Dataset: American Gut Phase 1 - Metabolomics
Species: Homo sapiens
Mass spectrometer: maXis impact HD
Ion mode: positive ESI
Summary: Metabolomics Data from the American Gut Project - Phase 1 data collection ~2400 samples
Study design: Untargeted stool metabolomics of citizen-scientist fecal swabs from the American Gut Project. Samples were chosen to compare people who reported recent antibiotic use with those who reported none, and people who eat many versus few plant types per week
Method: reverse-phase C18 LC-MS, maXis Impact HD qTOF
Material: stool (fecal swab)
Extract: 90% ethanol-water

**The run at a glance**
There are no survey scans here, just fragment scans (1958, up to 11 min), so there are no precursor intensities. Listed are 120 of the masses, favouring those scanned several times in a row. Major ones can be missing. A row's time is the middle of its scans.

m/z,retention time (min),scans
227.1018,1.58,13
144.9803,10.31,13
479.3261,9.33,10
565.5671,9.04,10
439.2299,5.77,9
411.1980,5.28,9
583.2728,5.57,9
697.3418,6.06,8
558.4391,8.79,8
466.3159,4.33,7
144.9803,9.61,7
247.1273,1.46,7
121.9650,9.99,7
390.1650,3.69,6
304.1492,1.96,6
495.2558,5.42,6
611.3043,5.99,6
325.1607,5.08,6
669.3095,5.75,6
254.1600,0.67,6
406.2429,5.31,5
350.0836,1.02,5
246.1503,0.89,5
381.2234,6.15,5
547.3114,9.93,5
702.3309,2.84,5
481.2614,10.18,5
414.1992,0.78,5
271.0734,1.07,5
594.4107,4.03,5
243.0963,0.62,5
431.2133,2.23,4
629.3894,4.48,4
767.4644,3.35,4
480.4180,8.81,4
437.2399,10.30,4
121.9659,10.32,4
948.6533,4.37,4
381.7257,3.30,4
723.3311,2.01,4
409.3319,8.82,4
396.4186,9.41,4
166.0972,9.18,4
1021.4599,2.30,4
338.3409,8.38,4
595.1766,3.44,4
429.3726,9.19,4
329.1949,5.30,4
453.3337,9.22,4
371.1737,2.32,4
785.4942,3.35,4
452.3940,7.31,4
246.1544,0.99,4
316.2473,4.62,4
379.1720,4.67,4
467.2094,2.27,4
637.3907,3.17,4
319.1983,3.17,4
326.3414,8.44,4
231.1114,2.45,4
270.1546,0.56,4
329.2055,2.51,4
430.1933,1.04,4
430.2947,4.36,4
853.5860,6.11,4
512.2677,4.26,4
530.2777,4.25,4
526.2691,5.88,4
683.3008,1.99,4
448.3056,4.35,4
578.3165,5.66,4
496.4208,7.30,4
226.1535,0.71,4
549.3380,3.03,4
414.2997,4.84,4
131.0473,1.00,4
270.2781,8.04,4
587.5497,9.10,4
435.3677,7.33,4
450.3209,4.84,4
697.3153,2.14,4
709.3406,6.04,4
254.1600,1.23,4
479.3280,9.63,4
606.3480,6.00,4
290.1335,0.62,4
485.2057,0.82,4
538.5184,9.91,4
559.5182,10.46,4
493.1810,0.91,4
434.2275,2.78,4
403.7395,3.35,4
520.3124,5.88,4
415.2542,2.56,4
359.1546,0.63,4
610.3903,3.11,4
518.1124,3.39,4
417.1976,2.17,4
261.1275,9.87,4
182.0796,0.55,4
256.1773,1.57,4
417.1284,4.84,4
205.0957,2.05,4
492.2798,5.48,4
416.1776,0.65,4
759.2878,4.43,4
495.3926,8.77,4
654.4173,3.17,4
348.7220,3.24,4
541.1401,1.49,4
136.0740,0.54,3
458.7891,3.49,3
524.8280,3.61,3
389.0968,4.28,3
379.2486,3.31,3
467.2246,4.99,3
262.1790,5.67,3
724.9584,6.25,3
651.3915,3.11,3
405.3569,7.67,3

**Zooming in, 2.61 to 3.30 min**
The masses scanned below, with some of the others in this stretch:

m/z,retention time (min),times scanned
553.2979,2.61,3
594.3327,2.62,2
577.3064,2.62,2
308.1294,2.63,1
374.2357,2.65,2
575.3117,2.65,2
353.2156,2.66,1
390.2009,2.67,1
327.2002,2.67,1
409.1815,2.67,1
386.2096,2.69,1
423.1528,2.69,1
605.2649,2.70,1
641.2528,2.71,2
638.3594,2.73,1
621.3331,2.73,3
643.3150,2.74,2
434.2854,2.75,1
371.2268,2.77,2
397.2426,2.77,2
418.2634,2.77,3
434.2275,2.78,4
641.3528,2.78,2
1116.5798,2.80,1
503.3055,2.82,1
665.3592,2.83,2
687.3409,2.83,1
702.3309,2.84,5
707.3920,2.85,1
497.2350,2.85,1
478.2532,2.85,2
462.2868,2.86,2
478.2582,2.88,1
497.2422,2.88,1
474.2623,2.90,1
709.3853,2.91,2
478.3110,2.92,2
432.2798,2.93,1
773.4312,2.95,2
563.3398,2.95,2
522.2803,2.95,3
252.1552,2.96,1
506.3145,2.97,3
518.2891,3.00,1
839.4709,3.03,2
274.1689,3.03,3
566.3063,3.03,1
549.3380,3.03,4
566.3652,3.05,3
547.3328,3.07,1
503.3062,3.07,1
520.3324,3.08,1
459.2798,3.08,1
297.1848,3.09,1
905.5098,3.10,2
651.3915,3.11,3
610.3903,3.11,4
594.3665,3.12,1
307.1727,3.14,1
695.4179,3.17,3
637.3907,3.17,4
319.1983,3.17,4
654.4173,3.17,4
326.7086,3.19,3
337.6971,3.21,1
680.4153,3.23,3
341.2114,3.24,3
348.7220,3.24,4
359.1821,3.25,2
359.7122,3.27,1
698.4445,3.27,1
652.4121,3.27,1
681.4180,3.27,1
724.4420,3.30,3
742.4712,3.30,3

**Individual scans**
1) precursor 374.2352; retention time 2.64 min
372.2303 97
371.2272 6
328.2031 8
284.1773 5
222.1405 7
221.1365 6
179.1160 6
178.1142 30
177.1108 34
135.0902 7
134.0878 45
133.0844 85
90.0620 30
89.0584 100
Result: Likely formula C15H32O9 ([M+NH4]+, ion C15H36NO9+). A better scan would help confirm this.
Peaks:
m/z 89.0584 C4H9O2+
m/z 133.0844 C6H13O3+
m/z 177.1108 C8H17O4+

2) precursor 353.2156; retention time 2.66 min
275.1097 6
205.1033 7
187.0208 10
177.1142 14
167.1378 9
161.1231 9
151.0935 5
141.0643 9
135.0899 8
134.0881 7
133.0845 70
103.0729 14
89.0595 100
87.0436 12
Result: Ion formula C16H33O8+; adduct and structure open.
Chance of each structure:
Octaethylene glycol, OCCOCCOCCOCCOCCOCCOCCOCCO as [M+H-H2O]+, p=40%
1,4,7,10,13,16,19,22-octaoxacyclotetracosane, C1COCCOCCOCCOCCOCCOCCOCCO1 as [M+H]+, p=39%
other, p=21%
Peaks:
m/z 87.0436 C4H7O2+
m/z 89.0595 C4H9O2+
m/z 103.0729 C5H11O2+
m/z 133.0845 C6H13O3+
m/z 151.0935 C6H15O4+
m/z 205.1033 C9H17O5+

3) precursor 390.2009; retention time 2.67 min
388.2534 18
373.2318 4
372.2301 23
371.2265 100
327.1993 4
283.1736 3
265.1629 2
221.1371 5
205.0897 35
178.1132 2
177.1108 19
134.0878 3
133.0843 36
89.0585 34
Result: Best ion formula, uncertain: C20H28N3O5+. Another ion of the same compound would help confirm this. Some main peaks are unassigned, so the spectrum may be mixed.

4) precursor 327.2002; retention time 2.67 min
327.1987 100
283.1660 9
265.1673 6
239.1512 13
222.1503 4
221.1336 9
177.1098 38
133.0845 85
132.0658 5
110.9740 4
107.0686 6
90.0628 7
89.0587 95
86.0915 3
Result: Tentatively heptaethylene glycol, OCCOCCOCCOCCOCCOCCOCCO (C14H30O8, [M+H]+). Another ion of the same compound would help confirm this.
Peaks:
m/z 89.0587 C4H9O2+
m/z 107.0686 C4H11O3+
m/z 133.0845 C6H13O3+
m/z 177.1098 C8H17O4+
m/z 327.1987 C14H31O8+ (precursor)

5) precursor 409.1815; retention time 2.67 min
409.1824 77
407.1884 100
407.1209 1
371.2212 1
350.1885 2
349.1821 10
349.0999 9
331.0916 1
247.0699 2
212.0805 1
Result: Ion formula C16H34KO9+; adduct and structure open. Another ion of the same compound would help confirm this. Some main peaks are unassigned, so the spectrum may be mixed.

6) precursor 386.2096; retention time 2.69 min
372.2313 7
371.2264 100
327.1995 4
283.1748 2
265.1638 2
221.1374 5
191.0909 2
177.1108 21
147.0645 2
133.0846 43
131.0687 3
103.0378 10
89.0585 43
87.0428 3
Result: Probably not a sample metabolite as such: magnesium adduct ion, MgC13H34N2O9+. A better scan would help confirm this.

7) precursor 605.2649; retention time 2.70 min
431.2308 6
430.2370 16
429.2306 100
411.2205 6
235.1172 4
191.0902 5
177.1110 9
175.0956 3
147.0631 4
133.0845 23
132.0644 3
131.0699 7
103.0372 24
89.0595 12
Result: Precursor loses C6H8O6 to 429.2306. Low-mass fragments fit 103.0372 C4H7O3+, 89.0595 C4H9O2+.

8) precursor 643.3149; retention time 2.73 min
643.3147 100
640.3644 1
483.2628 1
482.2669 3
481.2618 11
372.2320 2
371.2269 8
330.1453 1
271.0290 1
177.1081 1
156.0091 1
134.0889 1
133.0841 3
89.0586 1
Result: Likely formula C26H52O16 ([M+Na]+, ion C26H52NaO16+). A better scan would help confirm this.
Chance of each structure for C26H52O16 [M+Na]+:
OCCOCCOCCOCCOCCOCCOCCOCCOCCOCCOC1OC(CO)C(O)C(O)C1O (in silico), p=10%
OCCOCCOCCOCCOCCOCCOCCOCCOCCOCCOCC1OC(O)C(O)C(O)C1O, p=3%
other, p=87%
Peaks:
m/z 89.0586 C4H9O2+
m/z 133.0841 C6H13O3+
m/z 271.0290 C7H11O11+
m/z 371.2269 C16H35O9+

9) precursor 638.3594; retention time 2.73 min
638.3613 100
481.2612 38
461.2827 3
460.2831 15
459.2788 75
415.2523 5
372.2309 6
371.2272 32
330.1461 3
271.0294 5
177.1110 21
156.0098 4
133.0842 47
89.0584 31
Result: Elutes with scan 8, and together they fit one molecule, C26H52O16, as [M+Na]+ there and [M+NH4]+ here. So this ion is probably C26H56NO16+.
Chance of each structure for C26H52O16 [M+NH4]+:
OCCOCCOCCOCCOCCOCCOCCOCCOCCOCCOC1OC(CO)C(O)C(O)C1O (in silico), p=21%
other, p=79%
Peaks:
m/z 89.0584 C4H9O2+
m/z 133.0842 C6H13O3+
m/z 177.1110 C8H17O4+
m/z 271.0294 C7H11O11+
m/z 330.1461 C22H20NO2+
m/z 371.2272 C16H35O9+
m/z 415.2523 C18H39O10+
m/z 459.2788 C20H43O11+
m/z 638.3613 C26H56NO16+ (precursor)

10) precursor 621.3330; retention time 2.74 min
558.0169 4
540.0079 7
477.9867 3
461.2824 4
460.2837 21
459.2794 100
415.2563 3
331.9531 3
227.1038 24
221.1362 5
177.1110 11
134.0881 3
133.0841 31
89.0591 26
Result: Elutes with scan 8, and together they fit one molecule, C26H52O16, as [M+Na]+ there and [M+H]+ here. The ion is then C26H53O16+.
Chance of each structure for C26H52O16 [M+H]+:
OCCOCCOCCOCCOCCOCCOCCOCCOCCOCCOC1OC(CO)C(O)C(O)C1O (in silico), p=7%
OCCOCCOCCOCCOCCOCCOCCOCCOCCOCCOCC1OC(O)C(O)C(O)C1O, p=3%
other, p=90%
Peaks:
m/z 89.0591 C4H9O2+
m/z 133.0841 C6H13O3+
m/z 177.1110 C8H17O4+
m/z 221.1362 C10H21O5+
m/z 227.1038 C15H15O2+
m/z 459.2794 C20H43O11+

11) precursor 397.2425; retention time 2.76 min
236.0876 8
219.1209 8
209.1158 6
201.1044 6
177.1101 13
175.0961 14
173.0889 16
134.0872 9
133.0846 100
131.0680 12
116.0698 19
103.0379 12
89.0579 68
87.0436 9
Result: Best ion formula, uncertain: C18H37O9+.
Peaks:
m/z 87.0436 C4H7O2+
m/z 89.0579 C4H9O2+
m/z 103.0379 C4H7O3+
m/z 131.0680 C6H11O3+
m/z 133.0846 C6H13O3+
m/z 175.0961 C8H15O4+
m/z 177.1101 C8H17O4+
m/z 209.1158 C12H17O3+
m/z 219.1209 C10H19O5+

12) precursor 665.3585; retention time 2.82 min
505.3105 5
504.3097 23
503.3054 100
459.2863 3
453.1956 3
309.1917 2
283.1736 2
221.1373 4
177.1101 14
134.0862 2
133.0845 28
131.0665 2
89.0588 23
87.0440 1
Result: Likely formula C28H56O17 ([M+H]+, ion C28H57O17+). Likely class: Organooxygen compounds.
Chance of each structure for C28H56O17 [M+H]+:
OCCOCCOCCOCCOCCOCCOCCOCCOCCOCCOCCOC1OC(CO)C(O)C(O)C1O (in silico), p=22%
other, p=78%
Peaks:
m/z 89.0588 C4H9O2+
m/z 133.0845 C6H13O3+
m/z 177.1101 C8H17O4+
m/z 221.1373 C10H21O5+
m/z 503.3054 C22H47O12+

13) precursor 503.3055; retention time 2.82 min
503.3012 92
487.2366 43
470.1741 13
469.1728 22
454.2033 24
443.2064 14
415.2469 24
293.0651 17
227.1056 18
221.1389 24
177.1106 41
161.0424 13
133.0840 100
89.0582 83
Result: [M+H]+ of C22H46O12, probably undecaethylene glycol, OCCOCCOCCOCCOCCOCCOCCOCCOCCOCCOCCO. Likely class: Organooxygen compounds.
Chance of each structure for C22H46O12 [M+H]+:
undecaethylene glycol, OCCOCCOCCOCCOCCOCCOCCOCCOCCOCCOCCO, p=83%
other, p=17%
Peaks:
m/z 89.0582 C4H9O2+ (*CCOCCO)
m/z 133.0840 C6H13O3+ (*CCOCCOCCO)
m/z 161.0424 C6H9O5+
m/z 177.1106 C8H17O4+ (*CCOCCOCCOCCO)
m/z 221.1389 C10H21O5+ (*CCOCCOCCOCCOCCO)
m/z 227.1056 C15H15O2+
m/z 415.2469 C18H39O10+ (*OCCOCCOCCOCCOCCOCCOCCOCCOCCO)
m/z 503.3012 C22H47O12+ (precursor)

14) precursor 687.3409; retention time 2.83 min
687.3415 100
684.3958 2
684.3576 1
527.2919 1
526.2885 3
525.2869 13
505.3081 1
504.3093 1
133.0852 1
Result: Comes out with scan 12, and together they fit one molecule, C28H56O17, as [M+H]+ there and [M+Na]+ here. That would make the ion C28H56NaO17+.
Chance of each structure for C28H56O17 [M+Na]+:
OCCOCCOCCOCCOCCOCCOCCOCCOCCOCCOCCOC1OC(CO)C(O)C(O)C1O (in silico), p=18%
other, p=82%
Peaks:
m/z 133.0852 C6H13O3+
m/z 687.3415 C28H56NaO17+ (precursor)

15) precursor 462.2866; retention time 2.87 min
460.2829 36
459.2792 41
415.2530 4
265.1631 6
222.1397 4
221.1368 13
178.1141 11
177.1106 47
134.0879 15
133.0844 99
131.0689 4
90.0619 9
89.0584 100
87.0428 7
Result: Likely formula C19H40O11 ([M+NH4]+, ion C19H44NO11+). A better scan would help confirm this.
Chance of each structure for C19H40O11 [M+NH4]+:
OCCOCCOCCOCCOCCOCCOCCOCCOCCOCO, p=23%
COC(O)COCCOCCOCCOCCOCCOCCOCCOCCO, p=3%
other, p=74%
Peaks:
m/z 87.0428 C4H7O2+
m/z 89.0584 C4H9O2+
m/z 131.0689 C6H11O3+
m/z 133.0844 C6H13O3+
m/z 177.1106 C8H17O4+
m/z 221.1368 C10H21O5+
m/z 415.2530 C18H39O10+ (CH5NO lost)

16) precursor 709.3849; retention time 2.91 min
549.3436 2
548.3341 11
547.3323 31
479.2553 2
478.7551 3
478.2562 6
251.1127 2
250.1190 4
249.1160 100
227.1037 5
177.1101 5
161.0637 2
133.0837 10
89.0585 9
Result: Best ion formula, uncertain: C30H61O18+. A better scan would help confirm this. Some main peaks are unassigned, so the spectrum may be mixed.

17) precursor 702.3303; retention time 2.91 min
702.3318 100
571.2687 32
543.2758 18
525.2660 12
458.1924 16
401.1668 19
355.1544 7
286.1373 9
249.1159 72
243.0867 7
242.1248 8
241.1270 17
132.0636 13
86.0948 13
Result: Likely formula C29H47N7O13 ([M+H]+, ion C29H48N7O13+). A better scan would help confirm this.
Peaks:
m/z 86.0948 C5H12N+
m/z 249.1159 C8H17N4O5+
m/z 702.3318 C29H48N7O13+ (precursor)

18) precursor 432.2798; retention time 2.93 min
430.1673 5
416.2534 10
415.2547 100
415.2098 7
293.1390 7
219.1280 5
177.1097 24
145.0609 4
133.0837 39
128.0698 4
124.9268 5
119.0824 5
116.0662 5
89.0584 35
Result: [M+NH4]+ of C18H38O10, probably Nonaethylene glycol, OCCOCCOCCOCCOCCOCCOCCOCCOCCO. Likely class: Organooxygen compounds.
Chance of each structure for C18H38O10 [M+NH4]+:
Nonaethylene glycol, OCCOCCOCCOCCOCCOCCOCCOCCOCCO, p=83%
other, p=17%
Peaks:
m/z 89.0584 C4H9O2+ (*CCOCCO)
m/z 133.0837 C6H13O3+ (*CCOCCOCCO)
m/z 177.1097 C8H17O4+ (*CCOCCOCCOCCO)
m/z 415.2547 C18H39O10+ (NH3 lost)

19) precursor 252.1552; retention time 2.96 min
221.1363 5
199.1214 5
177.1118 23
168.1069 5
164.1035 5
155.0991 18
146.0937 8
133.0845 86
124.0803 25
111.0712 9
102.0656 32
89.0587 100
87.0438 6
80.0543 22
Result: Ranked ion formulas (unconfirmed): C9H22N3O5+, score 0.11. Low-mass fragments fit 89.0587 C4H9O2+, 87.0438 C4H7O2+. Often a marker: 89.0587 (polyethylene glycol unit); isomers are possible.

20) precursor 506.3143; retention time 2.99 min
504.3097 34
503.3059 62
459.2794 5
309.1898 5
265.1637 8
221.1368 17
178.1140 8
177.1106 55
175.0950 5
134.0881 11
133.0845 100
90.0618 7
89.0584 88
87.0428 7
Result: Low-mass fragments fit 89.0584 C4H9O2+, 87.0428 C4H7O2+. Often a marker: 89.0584 (polyethylene glycol unit); isomers are possible.

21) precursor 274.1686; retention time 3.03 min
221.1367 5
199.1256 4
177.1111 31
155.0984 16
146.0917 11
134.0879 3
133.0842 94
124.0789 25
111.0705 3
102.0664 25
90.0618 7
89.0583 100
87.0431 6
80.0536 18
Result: Not annotated.

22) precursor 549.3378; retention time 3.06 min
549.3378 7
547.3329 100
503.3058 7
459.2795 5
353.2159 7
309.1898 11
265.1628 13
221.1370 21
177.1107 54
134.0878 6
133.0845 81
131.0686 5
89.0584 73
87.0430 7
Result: Low-mass fragments fit 89.0584 C4H9O2+, 87.0430 C4H7O2+. Often a marker: 89.0584 (polyethylene glycol unit); isomers are possible.

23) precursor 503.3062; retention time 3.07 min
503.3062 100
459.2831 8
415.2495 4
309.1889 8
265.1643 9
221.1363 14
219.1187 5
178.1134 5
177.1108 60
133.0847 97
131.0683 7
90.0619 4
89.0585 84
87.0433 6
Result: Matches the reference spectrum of undecaethylene glycol. Formula C22H46O12, ion [M+H]+, structure OCCOCCOCCOCCOCCOCCOCCOCCOCCOCCOCCO. (Organooxygen compounds).
Peaks:
m/z 87.0433 C4H7O2+
m/z 89.0585 C4H9O2+ (*CCOCCO)
m/z 131.0683 C6H11O3+
m/z 133.0847 C6H13O3+ (*CCOCCOCCO)
m/z 177.1108 C8H17O4+ (*CCOCCOCCOCCO)
m/z 221.1363 C10H21O5+ (*CCOCCOCCOCCOCCO)
m/z 265.1643 C12H25O6+ (*CCOCCOCCOCCOCCOCCO)
m/z 503.3062 C22H47O12+ (precursor)

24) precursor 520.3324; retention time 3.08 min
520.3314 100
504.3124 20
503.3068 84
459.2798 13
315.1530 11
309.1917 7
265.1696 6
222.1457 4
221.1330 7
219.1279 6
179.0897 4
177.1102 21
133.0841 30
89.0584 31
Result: Appears at about the same time as scan 23, and together they fit one molecule, C22H46O12, as [M+H]+ there and [M+NH4]+ here. [M+NH4]+ of C22H46O12, probably undecaethylene glycol, OCCOCCOCCOCCOCCOCCOCCOCCOCCOCCOCCO. Likely class: Organooxygen compounds.
Chance of each structure for C22H46O12 [M+NH4]+:
undecaethylene glycol, OCCOCCOCCOCCOCCOCCOCCOCCOCCOCCOCCO, p=81%
other, p=19%
Peaks:
m/z 89.0584 C4H9O2+ (*CCOCCO)
m/z 133.0841 C6H13O3+ (*CCOCCOCCO)
m/z 177.1102 C8H17O4+ (*CCOCCOCCOCCO)
m/z 179.0897 C7H15O5+
m/z 221.1330 C17H17+
m/z 222.1457 C13H20NO2+
m/z 459.2798 C20H43O11+ (*OCCOCCOCCOCCOCCOCCOCCOCCOCCOCCO)
m/z 503.3068 C22H47O12+ (NH3 lost)
m/z 520.3314 C22H50NO12+ (precursor)

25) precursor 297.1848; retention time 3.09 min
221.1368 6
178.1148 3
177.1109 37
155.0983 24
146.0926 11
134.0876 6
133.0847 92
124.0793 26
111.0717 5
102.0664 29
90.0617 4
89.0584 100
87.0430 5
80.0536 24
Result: Low-mass fragments fit 89.0584 C4H9O2+, 87.0430 C4H7O2+. Often a marker: 89.0584 (polyethylene glycol unit); isomers are possible.

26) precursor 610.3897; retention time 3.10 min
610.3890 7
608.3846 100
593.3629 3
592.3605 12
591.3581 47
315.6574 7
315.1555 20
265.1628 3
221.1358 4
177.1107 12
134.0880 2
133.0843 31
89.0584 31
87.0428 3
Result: Tentatively HO-PEG13-OH, OCCOCCOCCOCCOCCOCCOCCOCCOCCOCCOCCOCCOCCO (C26H54O14, [M+NH4]+). The selected precursor is its M+2 isotope peak.

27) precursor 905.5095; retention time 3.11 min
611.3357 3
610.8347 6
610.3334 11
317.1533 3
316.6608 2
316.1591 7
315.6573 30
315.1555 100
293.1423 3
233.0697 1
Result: Best ion formula, uncertain: C50H70N6NaO8+. Another ion of the same compound would help confirm this.

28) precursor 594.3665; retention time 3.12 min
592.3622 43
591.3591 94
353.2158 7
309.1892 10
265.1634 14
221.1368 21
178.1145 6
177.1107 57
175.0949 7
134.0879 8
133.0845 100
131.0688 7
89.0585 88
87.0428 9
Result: Likely formula C25H52O14 ([M+NH4]+, ion C25H56NO14+). Likely class: Organooxygen compounds.
Chance of each structure for C25H52O14 [M+NH4]+:
OCCOCCOCCOCCOCCOCCOCCOCCOCCOCCOCCOCCOCO (in silico), p=8%
OCCOCCOCCOCCOCCOCCOCCOCCOCCOCCOCCOCC(O)CO (in silico), p=5%
other, p=87%
Peaks:
m/z 87.0428 C4H7O2+
m/z 89.0585 C4H9O2+
m/z 131.0688 C6H11O3+
m/z 133.0845 C6H13O3+
m/z 175.0949 C8H15O4+
m/z 177.1107 C8H17O4+
m/z 221.1368 C10H21O5+
m/z 265.1634 C12H25O6+
m/z 309.1892 C14H29O7+

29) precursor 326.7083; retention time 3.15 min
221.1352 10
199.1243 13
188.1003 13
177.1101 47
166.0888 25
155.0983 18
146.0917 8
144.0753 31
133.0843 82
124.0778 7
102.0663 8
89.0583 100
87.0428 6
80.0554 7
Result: Low-mass fragments fit 89.0583 C4H9O2+, 87.0428 C4H7O2+. Often a marker: 89.0583 (polyethylene glycol unit); isomers are possible.

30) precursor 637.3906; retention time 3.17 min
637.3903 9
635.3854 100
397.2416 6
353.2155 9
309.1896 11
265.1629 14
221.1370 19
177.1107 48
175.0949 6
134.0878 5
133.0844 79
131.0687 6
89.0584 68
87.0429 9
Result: Tentatively HO-PEG14-OH, OCCOCCOCCOCCOCCOCCOCCOCCOCCOCCOCCOCCOCCOCCO (C28H58O15, [M+H]+). The selected precursor is its M+2 isotope peak.

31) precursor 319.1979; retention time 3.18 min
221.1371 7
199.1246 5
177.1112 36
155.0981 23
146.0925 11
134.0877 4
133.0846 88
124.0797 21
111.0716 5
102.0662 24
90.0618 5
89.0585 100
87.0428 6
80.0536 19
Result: Low-mass fragments fit 89.0585 C4H9O2+, 87.0428 C4H7O2+. Often a marker: 89.0585 (polyethylene glycol unit); isomers are possible.

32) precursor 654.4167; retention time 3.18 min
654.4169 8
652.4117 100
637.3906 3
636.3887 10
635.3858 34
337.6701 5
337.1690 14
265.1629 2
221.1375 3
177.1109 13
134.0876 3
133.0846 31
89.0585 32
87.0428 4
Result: Tentatively HO-PEG14-OH, OCCOCCOCCOCCOCCOCCOCCOCCOCCOCCOCCOCCOCCOCCO (C28H58O15, [M+NH4]+). The selected precursor is its M+2 isotope peak.

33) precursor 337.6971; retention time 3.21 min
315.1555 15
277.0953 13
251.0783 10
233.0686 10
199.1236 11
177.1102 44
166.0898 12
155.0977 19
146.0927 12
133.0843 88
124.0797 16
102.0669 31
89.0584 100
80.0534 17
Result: Low-mass fragments fit 89.0584 C4H9O2+. Often a marker: 89.0584 (polyethylene glycol unit); isomers are possible.

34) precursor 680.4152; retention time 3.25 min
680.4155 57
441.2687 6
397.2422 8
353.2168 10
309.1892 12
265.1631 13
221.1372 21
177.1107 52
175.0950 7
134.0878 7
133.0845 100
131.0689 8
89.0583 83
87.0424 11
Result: Ranked ion formulas (unconfirmed): C40H58NO8+, score 0.11. Low-mass fragments fit 89.0583 C4H9O2+, 87.0424 C4H7O2+. Often a marker: 89.0583 (polyethylene glycol unit); isomers are possible.

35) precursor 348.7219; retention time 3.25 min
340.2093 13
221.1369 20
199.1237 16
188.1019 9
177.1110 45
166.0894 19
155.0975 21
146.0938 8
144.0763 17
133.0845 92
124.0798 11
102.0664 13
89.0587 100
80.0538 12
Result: Low-mass fragments fit 89.0587 C4H9O2+. Often a marker: 89.0587 (polyethylene glycol unit); isomers are possible.

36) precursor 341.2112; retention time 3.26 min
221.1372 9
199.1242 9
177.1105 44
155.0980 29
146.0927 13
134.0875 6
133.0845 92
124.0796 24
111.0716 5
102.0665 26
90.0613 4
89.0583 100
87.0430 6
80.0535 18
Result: Low-mass fragments fit 89.0583 C4H9O2+, 87.0430 C4H7O2+. Often a marker: 89.0583 (polyethylene glycol unit); isomers are possible.

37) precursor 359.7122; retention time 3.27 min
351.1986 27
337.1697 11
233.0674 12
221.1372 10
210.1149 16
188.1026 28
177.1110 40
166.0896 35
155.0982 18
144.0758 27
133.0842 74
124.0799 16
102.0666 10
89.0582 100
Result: Low-mass fragments fit 89.0582 C4H9O2+. Often a marker: 89.0582 (polyethylene glycol unit); isomers are possible.

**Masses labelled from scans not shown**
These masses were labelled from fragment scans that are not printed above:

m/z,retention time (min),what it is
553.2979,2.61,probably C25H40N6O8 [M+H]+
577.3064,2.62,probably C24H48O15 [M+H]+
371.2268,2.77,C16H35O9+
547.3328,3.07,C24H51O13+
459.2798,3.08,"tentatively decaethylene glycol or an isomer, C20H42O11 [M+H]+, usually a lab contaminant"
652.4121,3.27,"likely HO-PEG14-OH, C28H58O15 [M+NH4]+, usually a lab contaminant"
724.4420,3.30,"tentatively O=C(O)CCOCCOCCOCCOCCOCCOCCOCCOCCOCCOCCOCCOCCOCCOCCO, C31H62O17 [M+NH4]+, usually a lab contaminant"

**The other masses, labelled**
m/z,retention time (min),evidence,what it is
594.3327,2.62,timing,probably [M+NH4]+ of the molecule that gives 577.3064 (C24H48O15)
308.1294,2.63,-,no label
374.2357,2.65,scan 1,probably C15H32O9 [M+NH4]+
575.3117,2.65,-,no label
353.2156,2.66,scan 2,C16H33O8+
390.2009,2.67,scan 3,tentatively C20H28N3O5+ (the spectrum may be mixed)
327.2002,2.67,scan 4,"tentatively heptaethylene glycol, C14H30O8 [M+H]+, usually a lab contaminant"
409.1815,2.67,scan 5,probably C16H34KO9+ (the spectrum may be mixed)
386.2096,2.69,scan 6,probably a magnesium adduct ion
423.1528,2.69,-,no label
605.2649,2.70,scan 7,no label
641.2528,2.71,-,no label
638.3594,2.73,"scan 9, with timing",probably [M+NH4]+ of the molecule that gives 621.3331 (C26H52O16)
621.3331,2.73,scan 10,probably C26H52O16 [M+H]+
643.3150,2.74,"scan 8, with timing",probably [M+Na]+ of the molecule that gives 621.3331 (C26H52O16)
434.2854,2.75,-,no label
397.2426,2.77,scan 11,tentatively C18H37O9+
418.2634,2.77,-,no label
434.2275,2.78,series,"probably an ethoxylated polymer, in a series with steps of C2H4O"
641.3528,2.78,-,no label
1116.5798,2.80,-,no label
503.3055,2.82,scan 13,"likely undecaethylene glycol, C22H46O12 [M+H]+, usually a lab contaminant"
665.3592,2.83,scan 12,probably C28H56O17 [M+H]+
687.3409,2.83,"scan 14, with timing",probably [M+Na]+ of the molecule that gives 665.3592 (C28H56O17)
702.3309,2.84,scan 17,probably C29H47N7O13 [M+H]+
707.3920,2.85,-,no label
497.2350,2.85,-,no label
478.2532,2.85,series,"probably an ethoxylated polymer, in a series with steps of C2H4O"
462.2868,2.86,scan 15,probably C19H40O11 [M+NH4]+
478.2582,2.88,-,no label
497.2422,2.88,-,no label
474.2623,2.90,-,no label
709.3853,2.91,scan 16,tentatively C30H61O18+ (the spectrum may be mixed)
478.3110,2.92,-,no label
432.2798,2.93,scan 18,"likely Nonaethylene glycol, C18H38O10 [M+NH4]+, usually a lab contaminant"
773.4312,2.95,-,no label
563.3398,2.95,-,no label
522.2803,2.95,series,"probably an ethoxylated polymer, in a series with steps of C2H4O"
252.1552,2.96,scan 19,no label
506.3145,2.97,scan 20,no label
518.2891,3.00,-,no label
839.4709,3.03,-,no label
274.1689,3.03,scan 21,no label
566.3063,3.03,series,"probably an ethoxylated polymer, in a series with steps of C2H4O"
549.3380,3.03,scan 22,no label
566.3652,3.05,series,"probably an ethoxylated polymer, in a series with steps of C2H4O"
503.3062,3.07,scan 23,"putatively undecaethylene glycol, C22H46O12 [M+H]+, usually a lab contaminant"
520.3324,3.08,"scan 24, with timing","probably [M+NH4]+ of the molecule that gives 503.3062 (putatively undecaethylene glycol), usually a lab contaminant"
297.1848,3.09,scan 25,no label
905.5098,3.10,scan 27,tentatively C50H70N6NaO8+
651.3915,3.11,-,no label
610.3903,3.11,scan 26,"perhaps an isotope peak of C26H58NO14+, in a PEG-type series, so probably a contaminant"
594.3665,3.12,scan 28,probably C25H52O14 [M+NH4]+
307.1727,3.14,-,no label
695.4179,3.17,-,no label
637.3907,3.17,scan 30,perhaps an isotope peak of C28H59O15+
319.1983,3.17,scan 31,no label
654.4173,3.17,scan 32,"perhaps an isotope peak of C28H62NO15+, in a PEG-type series, so probably a contaminant"
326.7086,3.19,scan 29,no label
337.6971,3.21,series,"probably an ethoxylated polymer, in a series with steps of C2H4O"
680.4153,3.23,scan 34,no label
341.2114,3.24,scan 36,no label
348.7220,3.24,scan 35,no label
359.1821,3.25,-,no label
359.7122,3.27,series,"probably an ethoxylated polymer, in a series with steps of C2H4O"
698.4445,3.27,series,"probably an ethoxylated polymer, in a series with steps of C2H4O"
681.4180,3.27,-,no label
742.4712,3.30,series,"probably an ethoxylated polymer, in a series with steps of C2H4O"

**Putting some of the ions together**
- At 2.62 min, 2 masses probably come from one molecule, C24H48O15: 577.3064 [M+H]+ and 594.3327 [M+NH4]+.
- At 2.73 min, 3 masses probably come from one molecule, C26H52O16: 621.3331 [M+H]+, 643.3150 [M+Na]+ and 638.3594 [M+NH4]+.
- At 2.83 min, 2 masses probably come from one molecule, C28H56O17: 665.3592 [M+H]+ and 687.3409 [M+Na]+.
- At 3.07 min, 2 masses probably come from one molecule, putatively undecaethylene glycol (C22H46O12), usually a lab contaminant: 503.3062 [M+H]+ and 520.3324 [M+NH4]+.